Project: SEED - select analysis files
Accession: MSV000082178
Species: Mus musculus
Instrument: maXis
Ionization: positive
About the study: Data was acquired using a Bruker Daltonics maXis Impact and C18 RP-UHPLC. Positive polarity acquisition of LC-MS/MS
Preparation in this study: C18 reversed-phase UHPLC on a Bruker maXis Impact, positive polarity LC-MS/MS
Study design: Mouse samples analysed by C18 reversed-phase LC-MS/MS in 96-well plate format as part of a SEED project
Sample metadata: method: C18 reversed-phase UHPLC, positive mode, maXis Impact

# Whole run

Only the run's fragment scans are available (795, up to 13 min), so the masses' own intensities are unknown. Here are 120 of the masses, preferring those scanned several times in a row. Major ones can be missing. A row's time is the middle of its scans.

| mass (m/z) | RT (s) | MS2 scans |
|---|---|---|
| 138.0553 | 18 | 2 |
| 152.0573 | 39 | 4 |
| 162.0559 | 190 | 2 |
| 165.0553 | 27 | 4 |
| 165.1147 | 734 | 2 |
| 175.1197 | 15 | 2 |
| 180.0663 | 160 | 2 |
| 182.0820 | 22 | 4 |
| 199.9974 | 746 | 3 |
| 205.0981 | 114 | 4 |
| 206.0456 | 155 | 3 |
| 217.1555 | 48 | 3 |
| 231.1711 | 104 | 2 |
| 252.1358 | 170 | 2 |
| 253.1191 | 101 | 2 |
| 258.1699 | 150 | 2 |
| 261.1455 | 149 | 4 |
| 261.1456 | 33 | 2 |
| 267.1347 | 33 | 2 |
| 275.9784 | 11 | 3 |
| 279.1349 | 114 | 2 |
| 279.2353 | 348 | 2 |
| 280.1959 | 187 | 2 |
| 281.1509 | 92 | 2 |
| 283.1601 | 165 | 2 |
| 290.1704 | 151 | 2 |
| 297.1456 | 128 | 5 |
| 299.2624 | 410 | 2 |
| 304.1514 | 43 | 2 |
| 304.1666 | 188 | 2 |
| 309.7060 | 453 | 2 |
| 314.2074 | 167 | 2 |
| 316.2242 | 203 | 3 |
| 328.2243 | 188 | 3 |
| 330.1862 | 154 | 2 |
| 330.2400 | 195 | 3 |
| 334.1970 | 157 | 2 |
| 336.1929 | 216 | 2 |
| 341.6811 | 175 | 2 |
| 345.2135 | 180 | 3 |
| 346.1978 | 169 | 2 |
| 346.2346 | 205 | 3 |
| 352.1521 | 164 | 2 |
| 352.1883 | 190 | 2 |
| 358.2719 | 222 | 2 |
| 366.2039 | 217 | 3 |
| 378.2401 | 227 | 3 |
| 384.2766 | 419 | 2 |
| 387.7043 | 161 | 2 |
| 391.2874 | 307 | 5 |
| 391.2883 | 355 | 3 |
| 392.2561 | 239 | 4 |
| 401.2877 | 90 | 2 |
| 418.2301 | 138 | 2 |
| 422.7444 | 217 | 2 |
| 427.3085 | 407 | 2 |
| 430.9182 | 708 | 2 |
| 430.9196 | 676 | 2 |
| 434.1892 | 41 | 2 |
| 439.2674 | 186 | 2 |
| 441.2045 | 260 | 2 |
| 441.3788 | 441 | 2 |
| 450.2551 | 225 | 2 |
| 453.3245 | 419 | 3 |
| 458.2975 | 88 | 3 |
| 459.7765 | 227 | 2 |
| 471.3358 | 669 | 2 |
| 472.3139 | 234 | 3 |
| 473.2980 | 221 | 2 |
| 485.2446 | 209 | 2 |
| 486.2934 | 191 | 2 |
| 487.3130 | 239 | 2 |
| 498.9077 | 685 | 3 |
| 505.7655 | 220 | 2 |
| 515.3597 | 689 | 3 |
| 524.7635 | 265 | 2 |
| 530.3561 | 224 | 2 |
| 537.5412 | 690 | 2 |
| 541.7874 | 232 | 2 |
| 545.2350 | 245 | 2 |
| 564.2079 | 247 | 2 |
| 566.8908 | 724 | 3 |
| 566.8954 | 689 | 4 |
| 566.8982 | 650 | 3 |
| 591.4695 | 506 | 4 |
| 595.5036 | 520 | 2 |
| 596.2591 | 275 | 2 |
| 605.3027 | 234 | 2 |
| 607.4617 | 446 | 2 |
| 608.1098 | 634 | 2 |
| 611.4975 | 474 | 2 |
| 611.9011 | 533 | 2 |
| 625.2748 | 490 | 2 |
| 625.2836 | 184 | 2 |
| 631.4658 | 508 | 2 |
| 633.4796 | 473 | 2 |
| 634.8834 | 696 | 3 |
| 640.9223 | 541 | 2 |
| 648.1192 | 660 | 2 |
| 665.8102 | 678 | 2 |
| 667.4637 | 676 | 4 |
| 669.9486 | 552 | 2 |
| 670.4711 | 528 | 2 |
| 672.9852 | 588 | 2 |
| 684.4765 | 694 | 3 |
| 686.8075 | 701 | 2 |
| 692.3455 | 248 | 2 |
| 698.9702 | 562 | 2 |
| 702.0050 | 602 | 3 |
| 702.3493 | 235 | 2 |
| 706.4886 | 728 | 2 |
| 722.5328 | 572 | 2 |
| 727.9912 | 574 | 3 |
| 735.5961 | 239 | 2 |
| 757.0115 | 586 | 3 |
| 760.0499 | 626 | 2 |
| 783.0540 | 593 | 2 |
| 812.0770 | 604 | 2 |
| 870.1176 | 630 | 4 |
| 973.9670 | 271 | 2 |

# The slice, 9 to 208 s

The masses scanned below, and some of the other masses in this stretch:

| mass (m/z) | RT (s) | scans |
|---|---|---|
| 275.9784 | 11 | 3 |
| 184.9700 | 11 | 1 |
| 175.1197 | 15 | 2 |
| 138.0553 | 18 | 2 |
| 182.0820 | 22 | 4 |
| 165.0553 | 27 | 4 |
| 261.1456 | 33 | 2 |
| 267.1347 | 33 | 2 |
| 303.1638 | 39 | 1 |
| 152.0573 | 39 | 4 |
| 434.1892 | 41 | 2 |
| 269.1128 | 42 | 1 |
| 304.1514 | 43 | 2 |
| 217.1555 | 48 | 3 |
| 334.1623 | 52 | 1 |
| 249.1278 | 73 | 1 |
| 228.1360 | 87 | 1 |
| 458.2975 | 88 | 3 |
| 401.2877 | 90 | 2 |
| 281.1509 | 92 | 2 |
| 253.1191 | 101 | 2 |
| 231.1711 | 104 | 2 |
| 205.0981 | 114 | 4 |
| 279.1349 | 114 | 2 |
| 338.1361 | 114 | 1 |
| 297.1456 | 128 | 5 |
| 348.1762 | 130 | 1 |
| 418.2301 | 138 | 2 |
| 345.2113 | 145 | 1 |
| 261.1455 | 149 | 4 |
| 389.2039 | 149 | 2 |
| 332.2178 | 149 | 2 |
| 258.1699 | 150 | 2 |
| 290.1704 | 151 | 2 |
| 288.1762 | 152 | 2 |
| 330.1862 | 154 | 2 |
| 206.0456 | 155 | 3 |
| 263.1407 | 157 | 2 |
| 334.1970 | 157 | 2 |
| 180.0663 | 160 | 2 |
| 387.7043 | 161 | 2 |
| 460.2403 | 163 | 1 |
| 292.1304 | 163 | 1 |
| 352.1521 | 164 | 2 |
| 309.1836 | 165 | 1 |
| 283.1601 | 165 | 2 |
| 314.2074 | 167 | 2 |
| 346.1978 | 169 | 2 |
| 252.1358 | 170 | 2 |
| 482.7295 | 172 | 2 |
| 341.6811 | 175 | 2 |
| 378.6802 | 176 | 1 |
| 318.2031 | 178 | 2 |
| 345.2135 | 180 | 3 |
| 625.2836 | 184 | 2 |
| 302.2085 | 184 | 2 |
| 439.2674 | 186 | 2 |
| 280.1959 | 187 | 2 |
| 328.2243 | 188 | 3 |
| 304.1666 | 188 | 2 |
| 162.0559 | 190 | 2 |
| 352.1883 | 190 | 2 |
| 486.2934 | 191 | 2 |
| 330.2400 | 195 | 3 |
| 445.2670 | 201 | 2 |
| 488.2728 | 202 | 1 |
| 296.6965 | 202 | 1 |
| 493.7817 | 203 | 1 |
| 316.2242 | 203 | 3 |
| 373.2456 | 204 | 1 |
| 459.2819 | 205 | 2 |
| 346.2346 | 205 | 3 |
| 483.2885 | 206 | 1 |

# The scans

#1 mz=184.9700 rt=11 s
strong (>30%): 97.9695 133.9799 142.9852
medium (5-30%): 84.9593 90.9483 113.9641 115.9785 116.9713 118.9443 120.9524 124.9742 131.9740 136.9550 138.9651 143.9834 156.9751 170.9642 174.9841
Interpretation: Likely inorganic or metal-containing ion. Estimated probability 0.80.

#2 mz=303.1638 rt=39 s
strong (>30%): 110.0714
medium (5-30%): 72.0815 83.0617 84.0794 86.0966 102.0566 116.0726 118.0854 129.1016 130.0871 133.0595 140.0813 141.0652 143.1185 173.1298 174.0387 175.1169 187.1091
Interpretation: Low-mass fragments fit 116.0726 C5H10NO2+, 102.0566 C4H8NO2+, 86.0966 C5H12N+, 83.0617 C4H7N2+, 72.0815 C4H10N+. Possible markers: 86.0966 (leucine or isoleucine immonium).

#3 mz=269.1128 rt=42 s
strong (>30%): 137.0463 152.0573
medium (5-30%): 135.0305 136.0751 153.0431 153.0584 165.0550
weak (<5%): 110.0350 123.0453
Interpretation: Ranked ion formulas (unconfirmed): C12H17N2O5+, score 0.18.

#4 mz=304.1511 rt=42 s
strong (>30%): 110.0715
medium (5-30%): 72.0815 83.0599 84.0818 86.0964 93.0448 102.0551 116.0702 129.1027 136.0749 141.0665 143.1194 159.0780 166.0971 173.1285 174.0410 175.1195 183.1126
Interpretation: Ion C12H22N3O6+, likely [M+H]+ of C12H21N3O6; structure open. Estimated probability 0.85.
Peak formulas, by exact mass:
183.1126 = C9H15N2O2+
174.0410 = C6H8NO5+
173.1285 = C8H17N2O2+
166.0971 = C8H12N3O+
159.0780 = C6H11N2O3+
143.1194 = C7H15N2O+
141.0665 = C6H9N2O2+
129.1027 = C6H13N2O+
116.0702 = C5H10NO2+
110.0715 = C5H8N3+
102.0551 = C4H8NO2+
93.0448 = C5H5N2+
86.0964 = C5H12N+
84.0818 = C5H10N+
83.0599 = C4H7N2+
72.0815 = C4H10N+
Chance of each structure for C12H21N3O6 [M+H]+:
Gly-Glu-Val, CC(C)C(NC(=O)C(CCC(=O)O)NC(=O)CN)C(=O)O, p=0.23
none of these, p=0.77

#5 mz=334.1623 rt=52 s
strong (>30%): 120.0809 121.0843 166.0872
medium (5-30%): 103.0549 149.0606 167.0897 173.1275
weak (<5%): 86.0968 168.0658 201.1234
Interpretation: Low-mass fragments fit 103.0549 C8H7+. Ranked ion formulas (unconfirmed): C13H24N3O7+, score 0.16.

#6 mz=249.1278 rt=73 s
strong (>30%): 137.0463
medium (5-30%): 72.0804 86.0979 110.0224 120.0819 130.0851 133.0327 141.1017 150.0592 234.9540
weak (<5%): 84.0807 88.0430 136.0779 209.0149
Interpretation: Ion formula probably C10H21N2O3S+. The call may need more than this one scan. Much of the strong signal is not assigned to this ion.

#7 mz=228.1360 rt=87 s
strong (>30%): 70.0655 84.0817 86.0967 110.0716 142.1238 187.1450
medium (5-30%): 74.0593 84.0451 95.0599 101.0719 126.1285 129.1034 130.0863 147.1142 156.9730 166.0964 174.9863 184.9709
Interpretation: Ion formula probably C10H18N3O3+. The call may need more than this one scan. Estimated probability 0.63.
Peak formulas, by exact mass:
147.1142 = C6H15N2O2+ (C4H3NO lost)
142.1238 = C8H16NO+ (C2H2N2O2 lost)
130.0863 = C6H12NO2+ (C4H6N2O lost)
129.1034 = C6H13N2O+ (C4H5NO2 lost)
126.1285 = C8H16N+
110.0716 = C5H8N3+
101.0719 = C4H9N2O+
95.0599 = C5H7N2+
86.0967 = C5H12N+
84.0817 = C5H10N+
84.0451 = C4H6NO+
74.0593 = C3H8NO+
70.0655 = C4H8N+
Chance of each structure for C10H17N3O3 [M+H]+:
CCC(C)C(NC(=O)C=CC(=N)N)C(=O)O (in silico), p=0.10
none of these, p=0.90

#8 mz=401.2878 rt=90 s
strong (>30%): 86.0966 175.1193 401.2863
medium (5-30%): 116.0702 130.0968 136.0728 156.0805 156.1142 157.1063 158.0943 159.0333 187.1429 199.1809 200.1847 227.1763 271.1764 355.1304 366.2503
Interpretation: Likely isoleucylleucylarginine, CCC(C)C(N)C(=O)NC(CC(C)C)C(=O)NC(CCCN=C(N)N)C(=O)O or a close isomer (C18H36N6O4, [M+H]+). Estimated probability 0.89.
Peak formulas, by exact mass:
401.2863 = C18H37N6O4+ (precursor)
366.2503 = C18H32N5O3+ (H2O + NH3 lost)
271.1764 = C12H23N4O3+
227.1763 = C12H23N2O2+
199.1809 = C11H23N2O+
175.1193 = C6H15N4O2+
158.0943 = C6H12N3O2+
156.1142 = C7H14N3O+
156.0805 = C11H10N+
136.0728 = C3H10N3O3+
86.0966 = C5H12N+

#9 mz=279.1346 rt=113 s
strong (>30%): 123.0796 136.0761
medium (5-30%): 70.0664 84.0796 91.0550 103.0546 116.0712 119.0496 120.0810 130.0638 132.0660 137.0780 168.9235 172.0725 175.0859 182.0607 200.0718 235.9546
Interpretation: Tentatively tyrosyl-proline, NC(Cc1ccc(O)cc1)C(=O)N1CCCC1C(=O)O or a related isomer (C14H18N2O4, [M+H]+). Estimated probability 0.63.
Peak formulas, by exact mass:
200.0718 = C12H10NO2+
182.0607 = C12H8NO+
136.0761 = C8H10NO+
132.0660 = C5H10NO3+
119.0496 = C8H7O+
116.0712 = C5H10NO2+
103.0546 = C8H7+
91.0550 = C7H7+
70.0664 = C4H8N+

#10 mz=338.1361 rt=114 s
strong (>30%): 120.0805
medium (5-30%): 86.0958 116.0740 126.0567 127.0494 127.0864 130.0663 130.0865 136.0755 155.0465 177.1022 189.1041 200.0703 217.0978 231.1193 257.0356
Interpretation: Low-mass fragments fit 130.0663 C9H8N+, 126.0567 C6H8NO2+, 86.0958 C5H12N+. Ranked ion formulas (unconfirmed): C15H20N3O6+, score 0.42.

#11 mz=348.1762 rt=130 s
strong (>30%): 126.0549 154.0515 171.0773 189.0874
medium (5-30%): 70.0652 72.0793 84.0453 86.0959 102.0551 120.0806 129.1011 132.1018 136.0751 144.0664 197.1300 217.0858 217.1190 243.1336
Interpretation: Ion C14H26N3O7+, likely [M+H]+ of C14H25N3O7; structure open. Estimated probability 0.96.
Peak formulas, by exact mass:
243.1336 = C11H19N2O4+
217.1190 = C9H17N2O4+
197.1300 = C10H17N2O2+
189.0874 = C7H13N2O4+
171.0773 = C7H11N2O3+
154.0515 = C7H8NO3+
144.0664 = C6H10NO3+
132.1018 = C6H14NO2+
126.0549 = C6H8NO2+
102.0551 = C4H8NO2+
86.0959 = C5H12N+
84.0453 = C4H6NO+
70.0652 = C4H8N+
Chance of each structure for C14H25N3O7 [M+H]+:
Ser-Glu-Leu, CC(C)CC(NC(=O)C(CCC(=O)O)NC(=O)C(N)CO)C(=O)O, p=0.12
Ser-Glu-Ile, CCC(C)C(NC(=O)C(CCC(=O)O)NC(=O)C(N)CO)C(=O)O, p=0.10
none of these, p=0.78

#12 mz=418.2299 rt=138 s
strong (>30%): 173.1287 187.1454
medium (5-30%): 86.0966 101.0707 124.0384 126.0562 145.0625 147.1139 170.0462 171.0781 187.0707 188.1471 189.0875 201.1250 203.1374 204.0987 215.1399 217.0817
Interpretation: Ion C17H32N5O7+, likely [M+H]+ of C17H31N5O7; structure open. A better scan would help confirm this. Estimated probability 0.93.
Peak formulas, by exact mass:
215.1399 = C10H19N2O3+
204.0987 = C7H14N3O4+
201.1250 = C9H17N2O3+
189.0875 = C7H13N2O4+
187.1454 = C9H19N2O2+
173.1287 = C8H17N2O2+
171.0781 = C7H11N2O3+
147.1139 = C6H15N2O2+
145.0625 = C5H9N2O3+
126.0562 = C6H8NO2+
101.0707 = C4H9N2O+
86.0966 = C5H12N+
Chance of each structure for C17H31N5O7 [M+H]+:
CC(C)CC(NC(=O)C(N)C(C)O)C(=O)NC(CC(N)=O)C(=O)NC(C)C(=O)O (in silico), p=0.09
CCC(C)C(NC(=O)C(N)C(C)O)C(=O)NC(CC(N)=O)C(=O)NC(C)C(=O)O (in silico), p=0.03
none of these, p=0.88

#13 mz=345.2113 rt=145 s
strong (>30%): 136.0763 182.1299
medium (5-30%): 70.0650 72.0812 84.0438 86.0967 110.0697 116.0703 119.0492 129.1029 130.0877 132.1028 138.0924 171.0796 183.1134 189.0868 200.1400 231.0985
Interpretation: Low-mass fragments fit 116.0703 C5H10NO2+, 86.0967 C5H12N+, 72.0812 C4H10N+, 70.0650 C4H8N+. Possible markers: 86.0967 (leucine or isoleucine immonium).

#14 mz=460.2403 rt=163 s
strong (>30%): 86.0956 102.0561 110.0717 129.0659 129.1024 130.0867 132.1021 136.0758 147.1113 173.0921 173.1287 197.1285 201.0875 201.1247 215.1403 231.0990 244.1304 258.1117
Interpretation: Low-mass fragments fit 102.0561 C4H8NO2+, 86.0956 C5H12N+. Possible markers: 86.0956 (leucine or isoleucine immonium).

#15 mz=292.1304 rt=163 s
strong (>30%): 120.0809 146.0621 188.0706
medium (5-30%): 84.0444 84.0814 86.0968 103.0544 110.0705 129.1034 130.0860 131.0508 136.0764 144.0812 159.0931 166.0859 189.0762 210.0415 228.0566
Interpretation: Ion C14H18N3O4+, likely [M+H]+ of C14H17N3O4; structure open. Estimated probability 0.84. Class: Carboxylic acids and derivatives.
Peak formulas, by exact mass:
188.0706 = C11H10NO2+
166.0859 = C9H12NO2+
159.0931 = C10H11N2+
146.0621 = C9H8NO+
144.0812 = C10H10N+
136.0764 = C8H10NO+
131.0508 = C9H7O+
130.0860 = C6H12NO2+
129.1034 = C6H13N2O+
110.0705 = C5H8N3+
103.0544 = C8H7+
86.0968 = C5H12N+
84.0814 = C5H10N+
84.0444 = C4H6NO+
Chance of each structure for C14H17N3O4 [M+H]+:
NC(CO)C(=O)NC(Cc1c[nH]c2ccccc12)C(=O)O, p=0.32
none of these, p=0.68

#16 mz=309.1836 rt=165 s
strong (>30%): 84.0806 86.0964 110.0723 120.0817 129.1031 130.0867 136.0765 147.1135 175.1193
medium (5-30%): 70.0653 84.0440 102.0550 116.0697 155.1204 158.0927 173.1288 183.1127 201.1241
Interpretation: Ion formula probably C16H25N2O4+. Estimated probability 0.66.
Peak formulas, by exact mass:
201.1241 = C9H17N2O3+
183.1127 = C9H15N2O2+
173.1288 = C8H17N2O2+
147.1135 = C6H15N2O2+
136.0765 = C8H10NO+
130.0867 = C6H12NO2+
129.1031 = C6H13N2O+
102.0550 = C4H8NO2+
86.0964 = C5H12N+
84.0806 = C5H10N+
84.0440 = C4H6NO+
70.0653 = C4H8N+
Chance of each structure for C16H24N2O4 [M+H]+:
Bestatin, CC(C)CC(NC(=O)C(O)C(N)Cc1ccccc1)C(=O)O, p=0.28
none of these, p=0.72

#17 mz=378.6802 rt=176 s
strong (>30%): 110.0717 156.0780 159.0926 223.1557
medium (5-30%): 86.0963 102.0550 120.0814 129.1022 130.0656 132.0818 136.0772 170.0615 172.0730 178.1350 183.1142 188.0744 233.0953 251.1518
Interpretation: Low-mass fragments fit 132.0818 C9H10N+, 102.0550 C4H8NO2+, 86.0963 C5H12N+. Possible markers: 86.0963 (leucine or isoleucine immonium).

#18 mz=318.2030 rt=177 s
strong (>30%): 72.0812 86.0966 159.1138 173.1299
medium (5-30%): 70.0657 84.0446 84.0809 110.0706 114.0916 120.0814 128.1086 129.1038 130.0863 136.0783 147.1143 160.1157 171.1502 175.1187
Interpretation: Ion C14H28N3O5+, likely [M+H]+ of C14H27N3O5; structure open. Estimated probability 0.94.
Peak formulas, by exact mass:
173.1299 = C8H17N2O2+
171.1502 = C9H19N2O+
159.1138 = C7H15N2O2+
147.1143 = C6H15N2O2+
130.0863 = C6H12NO2+
129.1038 = C6H13N2O+
128.1086 = C7H14NO+
114.0916 = C6H12NO+
110.0706 = C5H8N3+
86.0966 = C5H12N+
84.0809 = C5H10N+
84.0446 = C4H6NO+
72.0812 = C4H10N+
70.0657 = C4H8N+
Chance of each structure for C14H27N3O5 [M+H]+:
Ser-Val-Ile, CCC(C)C(NC(=O)C(NC(=O)C(N)CO)C(C)C)C(=O)O, p=0.20
Ser-Val-Leu, CC(C)CC(NC(=O)C(NC(=O)C(N)CO)C(C)C)C(=O)O, p=0.15
Ser-Leu-Val, CC(C)CC(NC(=O)C(N)CO)C(=O)NC(C(=O)O)C(C)C, p=0.07
none of these, p=0.58

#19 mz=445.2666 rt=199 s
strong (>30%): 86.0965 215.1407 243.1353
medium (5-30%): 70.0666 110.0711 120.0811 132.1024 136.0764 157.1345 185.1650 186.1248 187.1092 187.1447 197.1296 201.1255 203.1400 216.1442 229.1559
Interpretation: Ion C20H37N4O7+, likely [M+H]+ of C20H36N4O7; structure open. Estimated probability 0.82.
Peak formulas, by exact mass:
243.1353 = C11H19N2O4+
229.1559 = C11H21N2O3+
215.1407 = C10H19N2O3+
203.1400 = C9H19N2O3+
201.1255 = C9H17N2O3+
197.1296 = C10H17N2O2+
187.1447 = C9H19N2O2+
187.1092 = C8H15N2O3+
186.1248 = C8H16N3O2+
185.1650 = C10H21N2O+
157.1345 = C8H17N2O+
136.0764 = C8H10NO+
132.1024 = C6H14NO2+
110.0711 = C5H8N3+
86.0965 = C5H12N+
70.0666 = C4H8N+

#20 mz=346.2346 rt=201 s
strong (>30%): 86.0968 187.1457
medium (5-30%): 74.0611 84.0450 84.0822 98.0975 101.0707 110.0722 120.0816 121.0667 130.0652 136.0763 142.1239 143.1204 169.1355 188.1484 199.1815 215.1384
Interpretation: Ion C16H32N3O5+, likely [M+H]+ of C16H31N3O5; structure open. Estimated probability 0.95.
Peak formulas, by exact mass:
215.1384 = C10H19N2O3+
199.1815 = C11H23N2O+
187.1457 = C9H19N2O2+
169.1355 = C9H17N2O+
142.1239 = C8H16NO+
136.0763 = C8H10NO+
130.0652 = C9H8N+
121.0667 = C8H9O+
110.0722 = C5H8N3+
101.0707 = C4H9N2O+
98.0975 = C6H12N+
86.0968 = C5H12N+
84.0822 = C5H10N+
84.0450 = C4H6NO+
74.0611 = C3H8NO+
Chance of each structure for C16H31N3O5 [M+H]+:
Thr-Ile-Leu, CCC(C)C(NC(=O)C(N)C(C)O)C(=O)NC(CC(C)C)C(=O)O, p=0.10
Thr-Ile-Ile, CCC(C)C(NC(=O)C(NC(=O)C(N)C(C)O)C(C)CC)C(=O)O, p=0.08
Thr-Leu-Ile, CCC(C)C(NC(=O)C(CC(C)C)NC(=O)C(N)C(C)O)C(=O)O, p=0.05
Thr-Leu-Leu, CC(C)CC(NC(=O)C(CC(C)C)NC(=O)C(N)C(C)O)C(=O)O, p=0.04
none of these, p=0.73

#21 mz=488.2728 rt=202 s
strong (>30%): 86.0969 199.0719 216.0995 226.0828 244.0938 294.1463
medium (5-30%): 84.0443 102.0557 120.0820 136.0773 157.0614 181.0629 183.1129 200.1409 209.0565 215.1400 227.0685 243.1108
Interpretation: Ion C21H38N5O8+, likely [M+H]+ of C21H37N5O8; structure open. Estimated probability 0.97.
Peak formulas, by exact mass:
294.1463 = C14H20N3O4+
244.0938 = C9H14N3O5+
227.0685 = C9H11N2O5+
226.0828 = C9H12N3O4+
216.0995 = C8H14N3O4+
215.1400 = C10H19N2O3+
209.0565 = C9H9N2O4+
200.1409 = C9H18N3O2+
199.0719 = C8H11N2O4+
183.1129 = C9H15N2O2+
181.0629 = C8H9N2O3+
157.0614 = C6H9N2O3+
136.0773 = C8H10NO+
102.0557 = C4H8NO2+
86.0969 = C5H12N+
84.0443 = C4H6NO+

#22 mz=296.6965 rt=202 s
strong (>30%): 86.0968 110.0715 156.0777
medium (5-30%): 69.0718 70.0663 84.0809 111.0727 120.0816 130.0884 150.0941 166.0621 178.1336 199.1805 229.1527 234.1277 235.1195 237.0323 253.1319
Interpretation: Low-mass fragments fit 86.0968 C5H12N+, 84.0809 C5H10N+, 70.0663 C4H8N+. Possible markers: 86.0968 (leucine or isoleucine immonium).

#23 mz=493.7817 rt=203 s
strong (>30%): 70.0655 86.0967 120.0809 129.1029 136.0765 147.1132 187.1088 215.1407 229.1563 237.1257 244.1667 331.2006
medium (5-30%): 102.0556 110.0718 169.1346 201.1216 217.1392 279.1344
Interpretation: Low-mass fragments fit 102.0556 C4H8NO2+, 86.0967 C5H12N+, 70.0655 C4H8N+. Possible markers: 86.0967 (leucine or isoleucine immonium), 70.0655 (proline immonium).

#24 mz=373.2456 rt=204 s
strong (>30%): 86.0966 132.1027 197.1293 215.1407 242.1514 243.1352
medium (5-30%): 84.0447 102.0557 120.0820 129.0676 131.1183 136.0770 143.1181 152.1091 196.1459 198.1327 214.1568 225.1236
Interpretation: Ion C17H33N4O5+, likely [M+H]+ of C17H32N4O5; structure open. Estimated probability 0.84.
Peak formulas, by exact mass:
243.1352 = C11H19N2O4+
242.1514 = C11H20N3O3+
225.1236 = C11H17N2O3+
215.1407 = C10H19N2O3+
214.1568 = C10H20N3O2+
197.1293 = C10H17N2O2+
196.1459 = C10H18N3O+
152.1091 = C9H14NO+
143.1181 = C7H15N2O+
136.0770 = C8H10NO+
132.1027 = C6H14NO2+
131.1183 = C6H15N2O+
129.0676 = C5H9N2O2+
102.0557 = C4H8NO2+
86.0966 = C5H12N+
84.0447 = C4H6NO+

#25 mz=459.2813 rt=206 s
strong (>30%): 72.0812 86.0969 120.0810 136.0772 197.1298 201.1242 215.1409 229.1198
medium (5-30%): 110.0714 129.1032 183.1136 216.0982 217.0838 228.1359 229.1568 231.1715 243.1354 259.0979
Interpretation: Ion C21H39N4O7+, likely [M+H]+ of C21H38N4O7; structure open. Estimated probability 0.87.
Peak formulas, by exact mass:
243.1354 = C11H19N2O4+
231.1715 = C11H23N2O3+
229.1568 = C11H21N2O3+
229.1198 = C10H17N2O4+
228.1359 = C10H18N3O3+
217.0838 = C8H13N2O5+
216.0982 = C8H14N3O4+
215.1409 = C10H19N2O3+
201.1242 = C9H17N2O3+
197.1298 = C10H17N2O2+
183.1136 = C9H15N2O2+
136.0772 = C8H10NO+
129.1032 = C6H13N2O+
110.0714 = C5H8N3+
86.0969 = C5H12N+
72.0812 = C4H10N+

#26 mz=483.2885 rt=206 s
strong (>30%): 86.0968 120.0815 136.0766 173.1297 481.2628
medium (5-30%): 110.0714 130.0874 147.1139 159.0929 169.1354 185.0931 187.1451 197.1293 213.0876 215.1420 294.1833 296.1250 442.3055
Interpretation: Low-mass fragments fit 86.0968 C5H12N+. Possible markers: 86.0968 (leucine or isoleucine immonium).

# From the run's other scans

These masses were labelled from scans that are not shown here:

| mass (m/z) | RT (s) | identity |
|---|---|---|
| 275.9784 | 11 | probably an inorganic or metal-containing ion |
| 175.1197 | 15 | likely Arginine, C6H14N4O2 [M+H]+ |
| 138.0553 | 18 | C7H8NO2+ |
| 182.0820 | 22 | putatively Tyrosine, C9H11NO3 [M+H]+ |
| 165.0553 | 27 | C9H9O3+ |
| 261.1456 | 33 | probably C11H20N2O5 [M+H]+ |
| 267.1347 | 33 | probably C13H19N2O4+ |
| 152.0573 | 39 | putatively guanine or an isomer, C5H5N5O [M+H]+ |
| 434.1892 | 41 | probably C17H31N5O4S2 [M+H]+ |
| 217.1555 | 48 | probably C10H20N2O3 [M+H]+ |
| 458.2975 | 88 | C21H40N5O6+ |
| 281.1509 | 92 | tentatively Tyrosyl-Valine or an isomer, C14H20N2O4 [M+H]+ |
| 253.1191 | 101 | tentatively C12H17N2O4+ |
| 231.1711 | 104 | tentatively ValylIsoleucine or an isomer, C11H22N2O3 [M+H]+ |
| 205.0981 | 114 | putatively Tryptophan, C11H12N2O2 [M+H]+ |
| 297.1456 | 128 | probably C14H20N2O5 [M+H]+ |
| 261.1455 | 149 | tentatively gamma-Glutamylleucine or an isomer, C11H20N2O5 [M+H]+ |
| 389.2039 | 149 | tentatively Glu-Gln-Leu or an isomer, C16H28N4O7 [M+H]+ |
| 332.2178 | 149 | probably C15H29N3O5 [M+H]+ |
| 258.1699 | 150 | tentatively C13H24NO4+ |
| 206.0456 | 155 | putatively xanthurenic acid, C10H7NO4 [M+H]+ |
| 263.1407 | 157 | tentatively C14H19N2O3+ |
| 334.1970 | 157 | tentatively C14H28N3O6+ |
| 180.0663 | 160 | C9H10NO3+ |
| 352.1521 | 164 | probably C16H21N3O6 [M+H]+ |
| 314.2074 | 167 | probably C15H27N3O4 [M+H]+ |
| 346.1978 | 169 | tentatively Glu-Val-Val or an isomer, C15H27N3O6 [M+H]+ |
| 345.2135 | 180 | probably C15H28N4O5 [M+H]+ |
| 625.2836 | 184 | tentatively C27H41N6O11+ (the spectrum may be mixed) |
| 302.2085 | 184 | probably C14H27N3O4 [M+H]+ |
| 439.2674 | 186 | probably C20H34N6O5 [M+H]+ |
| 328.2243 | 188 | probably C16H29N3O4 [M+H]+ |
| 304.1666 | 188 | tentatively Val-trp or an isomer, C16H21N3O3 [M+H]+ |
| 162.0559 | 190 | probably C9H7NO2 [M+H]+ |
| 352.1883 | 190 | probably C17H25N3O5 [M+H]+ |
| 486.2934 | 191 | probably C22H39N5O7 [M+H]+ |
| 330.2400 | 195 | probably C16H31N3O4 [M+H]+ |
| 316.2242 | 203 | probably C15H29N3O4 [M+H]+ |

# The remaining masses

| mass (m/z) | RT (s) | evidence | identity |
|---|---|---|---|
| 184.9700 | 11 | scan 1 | probably an inorganic or metal-containing ion |
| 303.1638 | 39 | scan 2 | unknown |
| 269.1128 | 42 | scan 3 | unknown |
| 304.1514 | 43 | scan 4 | probably C12H21N3O6 [M+H]+ |
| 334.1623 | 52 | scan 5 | unknown |
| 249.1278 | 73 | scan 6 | tentatively C10H21N2O3S+ (the spectrum may be mixed) |
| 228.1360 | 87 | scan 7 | tentatively C10H18N3O3+ |
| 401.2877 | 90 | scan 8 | likely isoleucylleucylarginine or an isomer, C18H36N6O4 [M+H]+ |
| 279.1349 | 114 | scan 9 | tentatively tyrosyl-proline or an isomer, C14H18N2O4 [M+H]+ |
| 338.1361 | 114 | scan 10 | unknown |
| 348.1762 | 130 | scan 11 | probably C14H25N3O7 [M+H]+ |
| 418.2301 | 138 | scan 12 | probably C17H31N5O7 [M+H]+ |
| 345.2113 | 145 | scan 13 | unknown |
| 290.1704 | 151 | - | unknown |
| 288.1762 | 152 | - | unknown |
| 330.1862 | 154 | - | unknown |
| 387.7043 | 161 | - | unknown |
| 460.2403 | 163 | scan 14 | unknown |
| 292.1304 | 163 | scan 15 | probably C14H17N3O4 [M+H]+ |
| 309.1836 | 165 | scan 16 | tentatively C16H25N2O4+ |
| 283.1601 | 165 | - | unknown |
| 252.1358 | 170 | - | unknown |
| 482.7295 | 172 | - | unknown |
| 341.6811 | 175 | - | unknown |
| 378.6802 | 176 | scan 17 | unknown |
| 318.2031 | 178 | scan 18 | probably C14H27N3O5 [M+H]+ |
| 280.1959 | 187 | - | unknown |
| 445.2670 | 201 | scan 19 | probably C20H36N4O7 [M+H]+ |
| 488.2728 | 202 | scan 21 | probably C21H37N5O8 [M+H]+ |
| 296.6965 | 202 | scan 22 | unknown |
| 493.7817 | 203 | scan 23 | unknown |
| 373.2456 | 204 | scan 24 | probably C17H32N4O5 [M+H]+ |
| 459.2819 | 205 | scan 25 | probably C21H38N4O7 [M+H]+ |
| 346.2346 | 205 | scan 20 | probably C16H31N3O5 [M+H]+ |
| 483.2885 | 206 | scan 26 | unknown |